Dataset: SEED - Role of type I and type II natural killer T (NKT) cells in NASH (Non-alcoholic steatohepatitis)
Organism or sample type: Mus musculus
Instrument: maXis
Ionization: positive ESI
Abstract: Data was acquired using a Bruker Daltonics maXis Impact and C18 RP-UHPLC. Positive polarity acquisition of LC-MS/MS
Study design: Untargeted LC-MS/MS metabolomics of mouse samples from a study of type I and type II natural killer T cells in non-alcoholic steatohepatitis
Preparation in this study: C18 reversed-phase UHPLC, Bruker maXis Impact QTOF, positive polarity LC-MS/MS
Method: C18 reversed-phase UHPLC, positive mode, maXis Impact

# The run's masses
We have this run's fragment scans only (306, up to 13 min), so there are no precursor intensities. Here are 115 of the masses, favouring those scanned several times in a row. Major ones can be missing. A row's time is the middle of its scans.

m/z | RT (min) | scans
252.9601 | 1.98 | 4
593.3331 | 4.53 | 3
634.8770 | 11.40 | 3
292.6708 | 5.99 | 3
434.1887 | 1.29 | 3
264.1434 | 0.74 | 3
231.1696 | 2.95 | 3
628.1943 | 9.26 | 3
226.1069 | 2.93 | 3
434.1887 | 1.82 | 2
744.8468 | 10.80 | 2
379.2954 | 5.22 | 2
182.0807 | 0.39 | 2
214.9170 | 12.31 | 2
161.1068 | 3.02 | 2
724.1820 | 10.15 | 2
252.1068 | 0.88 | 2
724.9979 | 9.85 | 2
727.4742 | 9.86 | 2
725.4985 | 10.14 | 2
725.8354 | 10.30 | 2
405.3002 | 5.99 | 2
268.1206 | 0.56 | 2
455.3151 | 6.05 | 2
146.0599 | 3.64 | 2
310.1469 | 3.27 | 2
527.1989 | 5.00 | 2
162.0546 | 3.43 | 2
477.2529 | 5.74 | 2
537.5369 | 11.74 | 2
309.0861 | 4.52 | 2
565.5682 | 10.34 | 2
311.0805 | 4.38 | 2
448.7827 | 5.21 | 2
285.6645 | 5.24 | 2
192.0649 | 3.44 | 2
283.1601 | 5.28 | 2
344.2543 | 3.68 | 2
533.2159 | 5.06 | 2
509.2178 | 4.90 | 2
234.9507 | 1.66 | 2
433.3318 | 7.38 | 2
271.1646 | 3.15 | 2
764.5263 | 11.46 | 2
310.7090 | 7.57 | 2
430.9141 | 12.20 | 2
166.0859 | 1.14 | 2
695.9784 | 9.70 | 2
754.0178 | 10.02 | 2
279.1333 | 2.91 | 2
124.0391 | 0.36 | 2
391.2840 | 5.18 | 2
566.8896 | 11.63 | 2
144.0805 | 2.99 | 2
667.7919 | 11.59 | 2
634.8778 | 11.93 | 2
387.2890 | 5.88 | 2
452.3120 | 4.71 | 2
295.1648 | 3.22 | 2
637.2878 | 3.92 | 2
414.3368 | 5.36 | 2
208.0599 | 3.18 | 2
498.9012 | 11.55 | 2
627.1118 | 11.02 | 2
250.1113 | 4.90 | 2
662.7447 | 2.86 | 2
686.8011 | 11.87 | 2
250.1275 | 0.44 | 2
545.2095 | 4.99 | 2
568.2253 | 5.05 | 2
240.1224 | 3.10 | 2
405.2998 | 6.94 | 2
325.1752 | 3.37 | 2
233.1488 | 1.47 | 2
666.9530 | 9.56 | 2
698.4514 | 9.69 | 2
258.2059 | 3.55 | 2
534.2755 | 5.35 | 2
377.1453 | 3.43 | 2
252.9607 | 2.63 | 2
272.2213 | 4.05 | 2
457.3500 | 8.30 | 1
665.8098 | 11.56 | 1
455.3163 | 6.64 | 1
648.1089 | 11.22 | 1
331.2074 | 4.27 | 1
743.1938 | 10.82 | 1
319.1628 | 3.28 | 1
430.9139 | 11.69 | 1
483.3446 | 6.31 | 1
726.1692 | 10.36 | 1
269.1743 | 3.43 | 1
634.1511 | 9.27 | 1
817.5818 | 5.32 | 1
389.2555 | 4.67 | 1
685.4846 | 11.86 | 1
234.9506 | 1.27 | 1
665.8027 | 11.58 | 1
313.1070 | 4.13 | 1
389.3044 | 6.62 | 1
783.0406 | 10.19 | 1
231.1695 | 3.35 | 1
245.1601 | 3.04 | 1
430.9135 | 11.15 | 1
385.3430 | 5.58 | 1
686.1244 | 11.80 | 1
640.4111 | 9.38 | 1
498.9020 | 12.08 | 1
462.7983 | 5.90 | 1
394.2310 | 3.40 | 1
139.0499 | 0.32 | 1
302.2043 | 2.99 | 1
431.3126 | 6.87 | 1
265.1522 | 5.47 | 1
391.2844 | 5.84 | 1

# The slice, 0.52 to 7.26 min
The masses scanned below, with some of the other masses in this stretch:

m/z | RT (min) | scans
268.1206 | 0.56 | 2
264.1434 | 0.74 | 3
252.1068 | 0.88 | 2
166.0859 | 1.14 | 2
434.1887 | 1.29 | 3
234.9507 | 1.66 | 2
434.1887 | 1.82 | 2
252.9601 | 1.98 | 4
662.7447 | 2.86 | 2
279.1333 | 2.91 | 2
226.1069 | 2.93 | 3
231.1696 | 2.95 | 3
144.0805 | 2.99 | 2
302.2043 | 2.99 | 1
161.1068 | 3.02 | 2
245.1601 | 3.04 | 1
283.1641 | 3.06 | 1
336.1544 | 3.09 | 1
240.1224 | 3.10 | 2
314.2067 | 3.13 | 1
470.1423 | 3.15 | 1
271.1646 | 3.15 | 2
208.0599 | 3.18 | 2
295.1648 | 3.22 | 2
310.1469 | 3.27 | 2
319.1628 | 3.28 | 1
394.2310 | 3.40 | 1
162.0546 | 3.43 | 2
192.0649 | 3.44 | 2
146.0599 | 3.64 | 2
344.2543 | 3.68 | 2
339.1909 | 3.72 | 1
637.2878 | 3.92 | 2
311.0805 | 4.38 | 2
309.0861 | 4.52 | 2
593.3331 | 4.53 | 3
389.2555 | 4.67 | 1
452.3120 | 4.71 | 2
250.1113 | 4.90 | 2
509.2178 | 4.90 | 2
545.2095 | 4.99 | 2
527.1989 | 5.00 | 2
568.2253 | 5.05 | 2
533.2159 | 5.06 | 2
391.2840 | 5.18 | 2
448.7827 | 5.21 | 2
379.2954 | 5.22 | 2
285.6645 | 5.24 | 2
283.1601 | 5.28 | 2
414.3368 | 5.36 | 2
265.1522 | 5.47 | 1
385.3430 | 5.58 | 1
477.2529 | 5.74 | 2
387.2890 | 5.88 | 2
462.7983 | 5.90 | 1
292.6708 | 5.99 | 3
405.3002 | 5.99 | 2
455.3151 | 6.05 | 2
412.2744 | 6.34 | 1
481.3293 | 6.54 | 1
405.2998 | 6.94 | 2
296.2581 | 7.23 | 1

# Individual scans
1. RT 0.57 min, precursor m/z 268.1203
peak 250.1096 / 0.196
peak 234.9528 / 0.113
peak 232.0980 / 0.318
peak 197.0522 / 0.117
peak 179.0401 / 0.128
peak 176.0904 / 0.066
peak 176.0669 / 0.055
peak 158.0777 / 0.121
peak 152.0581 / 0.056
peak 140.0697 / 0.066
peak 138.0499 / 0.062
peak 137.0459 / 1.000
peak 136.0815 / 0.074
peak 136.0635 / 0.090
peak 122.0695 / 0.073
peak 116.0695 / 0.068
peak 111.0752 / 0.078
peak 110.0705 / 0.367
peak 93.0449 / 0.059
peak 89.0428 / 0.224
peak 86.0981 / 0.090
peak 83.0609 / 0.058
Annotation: Mass differences fit H2O to 250.1096. Low-mass fragments fit 110.0705 C5H8N3+, 93.0449 C5H5N2+, 83.0609 C4H7N2+.

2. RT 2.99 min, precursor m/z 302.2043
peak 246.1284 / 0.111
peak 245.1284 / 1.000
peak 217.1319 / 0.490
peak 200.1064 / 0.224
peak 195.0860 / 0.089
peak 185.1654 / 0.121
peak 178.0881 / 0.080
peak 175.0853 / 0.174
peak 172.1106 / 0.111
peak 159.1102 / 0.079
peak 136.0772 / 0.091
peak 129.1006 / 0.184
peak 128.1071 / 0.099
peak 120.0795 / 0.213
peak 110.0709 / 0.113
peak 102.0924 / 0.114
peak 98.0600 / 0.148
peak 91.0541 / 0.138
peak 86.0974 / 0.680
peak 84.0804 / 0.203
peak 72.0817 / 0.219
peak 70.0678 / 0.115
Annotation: Low-mass fragments fit 98.0600 C5H8NO+, 91.0541 C7H7+, 84.0804 C5H10N+.

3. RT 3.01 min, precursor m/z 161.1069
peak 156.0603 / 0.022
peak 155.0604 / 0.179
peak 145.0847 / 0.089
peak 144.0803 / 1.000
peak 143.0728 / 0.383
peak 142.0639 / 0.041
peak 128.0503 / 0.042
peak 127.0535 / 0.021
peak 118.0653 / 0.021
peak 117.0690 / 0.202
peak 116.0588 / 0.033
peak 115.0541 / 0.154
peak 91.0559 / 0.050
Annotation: Mass differences fit NH3 to 144.0803. [M+H]+ of C10H12N2; best candidate, uncertain: Tryptamine, NCCc1c[nH]c2ccccc12. Estimated probability 0.67. Class: Indoles and derivatives.
Candidates for C10H12N2 [M+H]+, with the chance of each:
- Tryptamine, NCCc1c[nH]c2ccccc12 0.67
- other 0.33

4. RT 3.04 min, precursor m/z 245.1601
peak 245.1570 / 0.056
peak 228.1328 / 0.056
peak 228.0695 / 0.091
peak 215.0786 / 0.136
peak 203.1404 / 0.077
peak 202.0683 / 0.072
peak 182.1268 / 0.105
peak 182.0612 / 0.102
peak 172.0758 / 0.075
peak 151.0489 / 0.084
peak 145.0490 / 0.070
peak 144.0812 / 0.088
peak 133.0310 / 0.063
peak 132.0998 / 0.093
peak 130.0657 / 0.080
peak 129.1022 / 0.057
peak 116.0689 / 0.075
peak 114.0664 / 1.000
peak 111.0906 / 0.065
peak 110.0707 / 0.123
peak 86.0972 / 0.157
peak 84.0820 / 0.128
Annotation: Likely formula C10H20N4O3 ([M+H]+, ion C10H21N4O3+). Estimated probability 0.90. Class: Carboxylic acids and derivatives.
Candidates for C10H20N4O3 [M+H]+, with the chance of each:
- CCC(C)C(NC(=O)CN(C)C(=N)N)C(=O)O 0.08
- CC(C)CC(NC(=O)CN(C)C(=N)N)C(=O)O 0.07
- other 0.85

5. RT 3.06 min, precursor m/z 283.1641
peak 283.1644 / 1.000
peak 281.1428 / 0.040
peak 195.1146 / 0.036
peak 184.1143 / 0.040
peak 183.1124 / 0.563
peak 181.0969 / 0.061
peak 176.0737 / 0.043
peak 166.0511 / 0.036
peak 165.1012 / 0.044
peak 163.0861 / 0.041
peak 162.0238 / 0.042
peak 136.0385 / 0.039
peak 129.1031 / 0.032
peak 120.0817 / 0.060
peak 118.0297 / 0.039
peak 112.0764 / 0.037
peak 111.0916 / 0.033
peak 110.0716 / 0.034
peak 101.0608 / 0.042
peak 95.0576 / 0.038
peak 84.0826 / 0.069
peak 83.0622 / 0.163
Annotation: Low-mass fragments fit 112.0764 C6H10NO+, 111.0916 C6H11N2+. Ranked ion formulas (unconfirmed): C14H23N2O4+, score 0.12.

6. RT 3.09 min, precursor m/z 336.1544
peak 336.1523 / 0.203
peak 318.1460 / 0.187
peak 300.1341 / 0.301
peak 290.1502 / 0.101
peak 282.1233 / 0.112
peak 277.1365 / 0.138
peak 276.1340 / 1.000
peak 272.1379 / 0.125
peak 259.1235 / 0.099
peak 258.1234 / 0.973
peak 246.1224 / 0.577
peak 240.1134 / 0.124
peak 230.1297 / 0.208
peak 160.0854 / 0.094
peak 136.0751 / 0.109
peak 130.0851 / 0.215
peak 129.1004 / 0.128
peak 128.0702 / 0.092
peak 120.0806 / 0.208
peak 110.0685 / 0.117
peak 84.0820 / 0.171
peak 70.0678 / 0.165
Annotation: Mass differences fit 2 H2O to 300.1341, 3 H2O to 282.1233, C2H4O2 to 276.1340, CH2O2 + H2O to 272.1379. Likely formula C16H21N3O5 ([M+H]+, ion C16H22N3O5+). Estimated probability 0.83.

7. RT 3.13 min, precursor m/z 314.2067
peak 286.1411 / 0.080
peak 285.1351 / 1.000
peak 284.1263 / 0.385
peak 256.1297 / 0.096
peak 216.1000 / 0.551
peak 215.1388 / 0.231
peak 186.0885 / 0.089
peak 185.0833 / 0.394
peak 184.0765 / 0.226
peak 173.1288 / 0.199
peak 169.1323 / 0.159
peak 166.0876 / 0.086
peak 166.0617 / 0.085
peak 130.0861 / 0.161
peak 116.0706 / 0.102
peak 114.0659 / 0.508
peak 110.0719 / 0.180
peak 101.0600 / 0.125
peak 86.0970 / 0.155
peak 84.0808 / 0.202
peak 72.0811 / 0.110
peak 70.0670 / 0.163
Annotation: Best ion formula, uncertain: C15H28N3O4+. Another ion of the same compound would help confirm this.

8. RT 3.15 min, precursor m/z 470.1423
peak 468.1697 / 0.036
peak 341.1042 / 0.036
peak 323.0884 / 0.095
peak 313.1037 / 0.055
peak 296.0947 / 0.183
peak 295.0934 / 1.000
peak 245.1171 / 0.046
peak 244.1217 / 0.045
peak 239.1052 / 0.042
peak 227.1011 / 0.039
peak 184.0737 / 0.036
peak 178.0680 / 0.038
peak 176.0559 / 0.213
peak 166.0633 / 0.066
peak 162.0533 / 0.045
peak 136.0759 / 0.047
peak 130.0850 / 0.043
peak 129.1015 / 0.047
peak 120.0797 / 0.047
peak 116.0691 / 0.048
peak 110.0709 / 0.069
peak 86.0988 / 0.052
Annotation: Best ion formula, uncertain: C20H20N7O7+. Estimated probability 0.59. Class: Carboxylic acids and derivatives.

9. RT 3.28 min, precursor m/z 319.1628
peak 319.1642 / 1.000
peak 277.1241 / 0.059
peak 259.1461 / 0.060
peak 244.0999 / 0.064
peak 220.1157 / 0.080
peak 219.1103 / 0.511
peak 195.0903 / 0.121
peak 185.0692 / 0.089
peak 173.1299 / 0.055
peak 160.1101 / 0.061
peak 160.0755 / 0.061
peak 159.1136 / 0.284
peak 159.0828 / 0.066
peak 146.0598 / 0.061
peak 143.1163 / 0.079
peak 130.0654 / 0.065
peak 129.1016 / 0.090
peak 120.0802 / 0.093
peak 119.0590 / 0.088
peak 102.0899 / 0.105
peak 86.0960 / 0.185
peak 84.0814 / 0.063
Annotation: Likely formula C15H24N2O4 ([M+Na]+, ion C15H24N2NaO4+). Estimated probability 0.77.

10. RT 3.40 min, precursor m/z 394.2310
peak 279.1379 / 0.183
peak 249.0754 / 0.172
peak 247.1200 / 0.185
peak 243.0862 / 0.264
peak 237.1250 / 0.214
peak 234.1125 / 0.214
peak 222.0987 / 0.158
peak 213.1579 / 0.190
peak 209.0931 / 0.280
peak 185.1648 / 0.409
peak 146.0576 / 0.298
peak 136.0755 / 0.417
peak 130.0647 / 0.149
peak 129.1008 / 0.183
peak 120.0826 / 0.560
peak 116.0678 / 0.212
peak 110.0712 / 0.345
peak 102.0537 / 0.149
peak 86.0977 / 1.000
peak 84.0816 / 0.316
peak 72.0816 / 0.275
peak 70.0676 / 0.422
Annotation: Best ion formula, uncertain: C20H32N3O5+. A better scan would help confirm this.

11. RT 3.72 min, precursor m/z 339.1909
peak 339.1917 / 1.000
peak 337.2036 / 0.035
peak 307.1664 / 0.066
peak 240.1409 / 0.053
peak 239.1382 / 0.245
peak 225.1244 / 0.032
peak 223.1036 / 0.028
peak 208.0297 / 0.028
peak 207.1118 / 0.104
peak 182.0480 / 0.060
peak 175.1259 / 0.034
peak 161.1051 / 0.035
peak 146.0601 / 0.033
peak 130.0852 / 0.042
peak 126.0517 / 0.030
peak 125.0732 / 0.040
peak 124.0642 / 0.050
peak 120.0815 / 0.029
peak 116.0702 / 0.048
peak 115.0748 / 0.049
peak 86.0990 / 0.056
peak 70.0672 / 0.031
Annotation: Best ion formula, uncertain: C17H27N2O5+. Estimated probability 0.59.

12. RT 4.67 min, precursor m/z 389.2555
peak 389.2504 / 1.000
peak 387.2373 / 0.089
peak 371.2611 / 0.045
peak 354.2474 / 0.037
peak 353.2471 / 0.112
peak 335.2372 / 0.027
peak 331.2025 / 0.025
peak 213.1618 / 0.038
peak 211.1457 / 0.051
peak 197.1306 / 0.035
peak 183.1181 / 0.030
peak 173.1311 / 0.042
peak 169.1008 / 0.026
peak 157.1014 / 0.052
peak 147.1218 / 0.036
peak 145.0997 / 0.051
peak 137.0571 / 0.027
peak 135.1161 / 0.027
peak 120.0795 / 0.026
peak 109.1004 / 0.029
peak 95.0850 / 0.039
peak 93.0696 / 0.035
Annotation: Low-mass fragments fit 157.1014 C12H13+, 135.1161 C10H15+, 109.1004 C8H13+, 95.0850 C7H11+, 93.0696 C7H9+.

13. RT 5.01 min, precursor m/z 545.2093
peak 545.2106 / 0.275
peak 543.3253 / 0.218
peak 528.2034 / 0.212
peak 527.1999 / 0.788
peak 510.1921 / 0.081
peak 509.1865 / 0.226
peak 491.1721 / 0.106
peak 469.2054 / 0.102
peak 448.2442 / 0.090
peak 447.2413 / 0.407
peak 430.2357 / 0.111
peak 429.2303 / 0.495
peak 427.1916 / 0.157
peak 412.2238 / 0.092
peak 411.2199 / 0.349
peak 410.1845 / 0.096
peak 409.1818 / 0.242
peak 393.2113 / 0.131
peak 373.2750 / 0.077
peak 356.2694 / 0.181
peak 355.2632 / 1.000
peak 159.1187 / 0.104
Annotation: Mass differences fit H2O to 527.1999, 2 H2O to 509.1865. Ranked ion formulas (unconfirmed): C23H37N4O7S2+, score 0.10.

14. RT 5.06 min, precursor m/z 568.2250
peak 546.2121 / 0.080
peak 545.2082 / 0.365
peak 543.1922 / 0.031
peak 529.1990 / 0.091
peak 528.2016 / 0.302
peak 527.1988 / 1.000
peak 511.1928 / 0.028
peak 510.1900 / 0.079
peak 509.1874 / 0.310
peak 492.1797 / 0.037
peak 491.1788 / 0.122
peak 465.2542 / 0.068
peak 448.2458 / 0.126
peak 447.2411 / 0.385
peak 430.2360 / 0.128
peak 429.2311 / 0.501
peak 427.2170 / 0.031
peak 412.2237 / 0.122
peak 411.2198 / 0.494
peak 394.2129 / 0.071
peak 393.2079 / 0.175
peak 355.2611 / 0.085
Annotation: Ranked ion formulas (unconfirmed): C31H33F3N3O2S+, score 0.36.

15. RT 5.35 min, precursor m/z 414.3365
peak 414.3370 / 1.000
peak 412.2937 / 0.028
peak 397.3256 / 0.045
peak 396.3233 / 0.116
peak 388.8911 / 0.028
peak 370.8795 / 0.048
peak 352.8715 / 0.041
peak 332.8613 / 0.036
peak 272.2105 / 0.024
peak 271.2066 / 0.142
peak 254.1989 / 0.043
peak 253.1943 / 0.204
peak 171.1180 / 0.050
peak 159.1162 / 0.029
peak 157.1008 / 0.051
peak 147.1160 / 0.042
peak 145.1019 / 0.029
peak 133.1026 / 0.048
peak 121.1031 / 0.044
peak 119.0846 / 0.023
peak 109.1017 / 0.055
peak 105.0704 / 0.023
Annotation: Likely formula C27H43NO2 ([M+H]+, ion C27H44NO2+). Estimated probability 0.75. Class: Steroids and steroid derivatives. A better scan would help confirm this.
Candidates for C27H43NO2 [M+H]+, with the chance of each:
- Solasodine, CC1CCC2(NC1)OC1CC3C4CC=C5CC(O)CCC5(C)C4CCC3(C)C1C2C 0.20
- CC1CCC2(NC1)OC1CC3C4C=CC5CC(O)CCC5(C)C4CCC3(C)C1C2C 0.11
- Rubijervine, CC1CCC2C(C)C3C(CC4C5CC=C6CC(O)CCC6(C)C5CC(O)C43C)N2C1 0.04
- CC1CCC2(NC1)OC1CC3C4CC=C5CC(O)CCC5(C)C4CCC3C1(C)C2C 0.04
- CC1CCNC2(C1)OC1CC3C4CC=C5CC(O)CCC5(C)C4CCC3(C)C1C2C 0.04
- other 0.57

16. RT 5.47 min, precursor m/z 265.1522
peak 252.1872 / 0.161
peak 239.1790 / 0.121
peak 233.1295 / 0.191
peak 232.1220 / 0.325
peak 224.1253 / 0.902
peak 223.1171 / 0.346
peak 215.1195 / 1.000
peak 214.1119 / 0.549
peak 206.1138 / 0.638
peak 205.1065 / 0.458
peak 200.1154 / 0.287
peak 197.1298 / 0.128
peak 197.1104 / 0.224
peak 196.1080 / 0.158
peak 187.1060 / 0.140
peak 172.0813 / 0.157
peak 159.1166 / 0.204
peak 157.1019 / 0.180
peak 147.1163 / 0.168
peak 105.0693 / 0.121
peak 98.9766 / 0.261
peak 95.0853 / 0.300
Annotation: Mass differences fit C6H6 to 187.1060. Low-mass fragments fit 147.1163 C11H15+, 105.0693 C8H9+, 95.0853 C7H11+.

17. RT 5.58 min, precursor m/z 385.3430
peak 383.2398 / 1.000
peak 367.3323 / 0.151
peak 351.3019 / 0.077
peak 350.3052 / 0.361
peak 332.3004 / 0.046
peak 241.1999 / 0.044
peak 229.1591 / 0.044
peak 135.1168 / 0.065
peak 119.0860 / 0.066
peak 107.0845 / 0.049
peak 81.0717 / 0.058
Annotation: Mass differences fit H2O to 367.3323, H2O + NH3 to 350.3052. Best ion formula, uncertain: C22H45N2O3+. Much of the strong signal is not assigned to this ion.

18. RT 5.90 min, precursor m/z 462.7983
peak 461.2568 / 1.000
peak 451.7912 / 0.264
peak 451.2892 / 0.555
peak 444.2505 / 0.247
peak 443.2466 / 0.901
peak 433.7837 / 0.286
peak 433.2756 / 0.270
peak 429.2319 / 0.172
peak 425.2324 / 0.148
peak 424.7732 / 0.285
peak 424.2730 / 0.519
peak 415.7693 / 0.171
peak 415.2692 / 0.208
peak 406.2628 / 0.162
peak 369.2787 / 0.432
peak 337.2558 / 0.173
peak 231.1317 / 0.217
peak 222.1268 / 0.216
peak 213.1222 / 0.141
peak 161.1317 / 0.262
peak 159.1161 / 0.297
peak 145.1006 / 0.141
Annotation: Low-mass fragments fit 161.1317 C12H17+, 159.1161 C12H15+, 145.1006 C11H13+.

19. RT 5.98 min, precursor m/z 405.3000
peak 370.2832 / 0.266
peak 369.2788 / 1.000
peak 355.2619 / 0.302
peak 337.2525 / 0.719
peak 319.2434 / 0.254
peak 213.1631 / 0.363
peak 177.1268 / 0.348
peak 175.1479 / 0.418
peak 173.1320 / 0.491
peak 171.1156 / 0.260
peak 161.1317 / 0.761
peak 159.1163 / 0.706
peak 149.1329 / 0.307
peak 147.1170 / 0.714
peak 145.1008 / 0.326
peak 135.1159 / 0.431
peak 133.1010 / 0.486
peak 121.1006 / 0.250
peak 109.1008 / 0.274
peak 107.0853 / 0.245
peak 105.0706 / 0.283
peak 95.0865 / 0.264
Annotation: Mass differences fit 2 H2O to 369.2788. Likely formula C25H40O4 ([M+H]+, ion C25H41O4+). Estimated probability 0.96. Class: Steroids and steroid derivatives.
Candidates for C25H40O4 [M+H]+, with the chance of each:
- COC(=O)CCC(C)C1CCC2C3C(=O)CC4CC(O)CCC4(C)C3CCC12C 0.24
- COC(=O)CCC(C)C1CCC2C3CC(=O)C4CC(O)CCC4(C)C3CCC12C 0.08
- other 0.68

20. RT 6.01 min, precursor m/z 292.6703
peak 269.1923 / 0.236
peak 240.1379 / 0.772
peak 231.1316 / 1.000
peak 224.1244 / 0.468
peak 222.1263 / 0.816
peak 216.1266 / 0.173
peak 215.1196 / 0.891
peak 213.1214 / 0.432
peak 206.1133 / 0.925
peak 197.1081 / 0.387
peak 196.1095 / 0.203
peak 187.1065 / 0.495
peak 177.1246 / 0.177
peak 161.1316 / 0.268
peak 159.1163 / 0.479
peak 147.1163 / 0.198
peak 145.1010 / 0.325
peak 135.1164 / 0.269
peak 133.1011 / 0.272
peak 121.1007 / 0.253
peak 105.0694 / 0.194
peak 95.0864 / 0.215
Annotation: Not annotated.

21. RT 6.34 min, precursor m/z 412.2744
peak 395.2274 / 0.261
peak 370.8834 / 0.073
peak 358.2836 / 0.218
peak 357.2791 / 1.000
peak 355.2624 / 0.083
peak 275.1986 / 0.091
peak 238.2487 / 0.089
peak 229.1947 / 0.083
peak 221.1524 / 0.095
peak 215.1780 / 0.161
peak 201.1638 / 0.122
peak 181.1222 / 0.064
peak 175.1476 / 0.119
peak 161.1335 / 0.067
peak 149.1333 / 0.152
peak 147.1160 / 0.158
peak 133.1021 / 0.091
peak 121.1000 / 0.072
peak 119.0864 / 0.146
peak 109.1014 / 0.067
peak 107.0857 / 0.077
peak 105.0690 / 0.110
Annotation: Low-mass fragments fit 147.1160 C11H15+, 109.1014 C8H13+, 107.0857 C8H11+, 105.0690 C8H9+.

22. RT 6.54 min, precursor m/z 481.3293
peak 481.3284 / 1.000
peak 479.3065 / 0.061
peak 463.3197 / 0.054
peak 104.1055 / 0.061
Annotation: Mass differences fit H2O to 463.3197. Best ion formula, uncertain: C29H46NaO4+. Another ion of the same compound would help confirm this.

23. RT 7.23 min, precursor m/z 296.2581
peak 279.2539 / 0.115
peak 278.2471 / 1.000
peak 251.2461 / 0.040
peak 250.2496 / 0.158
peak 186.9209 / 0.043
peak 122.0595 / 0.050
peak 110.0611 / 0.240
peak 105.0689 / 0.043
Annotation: Mass differences fit H2O to 278.2471. Likely formula C18H33NO2 ([M+H]+, ion C18H34NO2+). Estimated probability 0.83.

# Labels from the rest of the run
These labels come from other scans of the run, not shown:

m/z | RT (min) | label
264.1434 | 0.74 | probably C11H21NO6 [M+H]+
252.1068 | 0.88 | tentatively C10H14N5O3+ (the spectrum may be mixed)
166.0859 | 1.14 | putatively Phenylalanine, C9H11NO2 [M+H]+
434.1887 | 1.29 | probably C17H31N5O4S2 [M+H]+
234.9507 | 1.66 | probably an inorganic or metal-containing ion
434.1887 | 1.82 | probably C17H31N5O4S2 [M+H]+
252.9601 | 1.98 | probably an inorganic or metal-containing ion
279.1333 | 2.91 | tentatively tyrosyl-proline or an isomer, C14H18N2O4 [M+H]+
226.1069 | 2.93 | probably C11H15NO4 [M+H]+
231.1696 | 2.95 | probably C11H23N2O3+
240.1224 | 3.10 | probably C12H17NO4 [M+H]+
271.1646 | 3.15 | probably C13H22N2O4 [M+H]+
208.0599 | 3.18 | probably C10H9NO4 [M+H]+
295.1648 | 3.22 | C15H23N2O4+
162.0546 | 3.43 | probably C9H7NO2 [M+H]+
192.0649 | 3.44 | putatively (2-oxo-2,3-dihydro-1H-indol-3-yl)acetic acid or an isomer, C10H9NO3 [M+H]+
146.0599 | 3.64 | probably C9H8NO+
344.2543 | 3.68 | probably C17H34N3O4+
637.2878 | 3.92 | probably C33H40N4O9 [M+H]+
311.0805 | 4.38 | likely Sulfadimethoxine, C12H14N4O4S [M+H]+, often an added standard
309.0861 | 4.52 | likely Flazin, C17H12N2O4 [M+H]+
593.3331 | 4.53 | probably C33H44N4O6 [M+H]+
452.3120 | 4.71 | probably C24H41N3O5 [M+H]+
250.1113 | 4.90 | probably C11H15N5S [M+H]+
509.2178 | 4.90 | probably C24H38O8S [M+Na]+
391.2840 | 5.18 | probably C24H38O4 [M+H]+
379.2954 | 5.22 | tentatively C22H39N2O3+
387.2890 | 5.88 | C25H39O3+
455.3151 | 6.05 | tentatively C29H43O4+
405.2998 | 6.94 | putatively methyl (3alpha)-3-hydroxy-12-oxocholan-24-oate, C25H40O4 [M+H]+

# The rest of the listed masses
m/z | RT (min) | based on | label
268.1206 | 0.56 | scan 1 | unlabelled
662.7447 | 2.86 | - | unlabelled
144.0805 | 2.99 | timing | probably [M+H-NH3]+ of the molecule that gives 161.1068 (tentatively Tryptamine)
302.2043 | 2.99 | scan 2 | unlabelled
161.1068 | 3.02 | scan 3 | tentatively Tryptamine, C10H12N2 [M+H]+
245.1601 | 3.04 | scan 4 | probably C10H20N4O3 [M+H]+
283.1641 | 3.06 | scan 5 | unlabelled
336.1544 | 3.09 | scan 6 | probably C16H21N3O5 [M+H]+
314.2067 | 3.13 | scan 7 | tentatively C15H28N3O4+
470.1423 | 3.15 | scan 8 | tentatively C20H20N7O7+
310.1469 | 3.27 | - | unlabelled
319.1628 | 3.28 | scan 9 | probably C15H24N2O4 [M+Na]+
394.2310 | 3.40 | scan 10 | tentatively C20H32N3O5+
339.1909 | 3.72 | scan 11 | tentatively C17H27N2O5+
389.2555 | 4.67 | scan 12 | unlabelled
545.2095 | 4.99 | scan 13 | unlabelled
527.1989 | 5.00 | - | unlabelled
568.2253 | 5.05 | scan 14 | unlabelled
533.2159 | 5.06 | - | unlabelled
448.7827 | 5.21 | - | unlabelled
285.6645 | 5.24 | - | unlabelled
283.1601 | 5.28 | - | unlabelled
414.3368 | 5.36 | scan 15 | probably C27H43NO2 [M+H]+
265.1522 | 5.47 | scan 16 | unlabelled
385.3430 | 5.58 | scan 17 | tentatively C22H45N2O3+ (the spectrum may be mixed)
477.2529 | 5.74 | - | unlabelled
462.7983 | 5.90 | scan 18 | unlabelled
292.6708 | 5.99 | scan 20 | unlabelled
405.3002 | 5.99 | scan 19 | probably C25H40O4 [M+H]+
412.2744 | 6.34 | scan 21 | unlabelled
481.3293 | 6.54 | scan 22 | tentatively C29H46NaO4+
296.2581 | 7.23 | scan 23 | probably C18H33NO2 [M+H]+

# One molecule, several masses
- At 3.02 min, 2 masses probably come from one molecule, tentatively Tryptamine (C10H12N2): 161.1068 [M+H]+ and 144.0805 [M+H-NH3]+.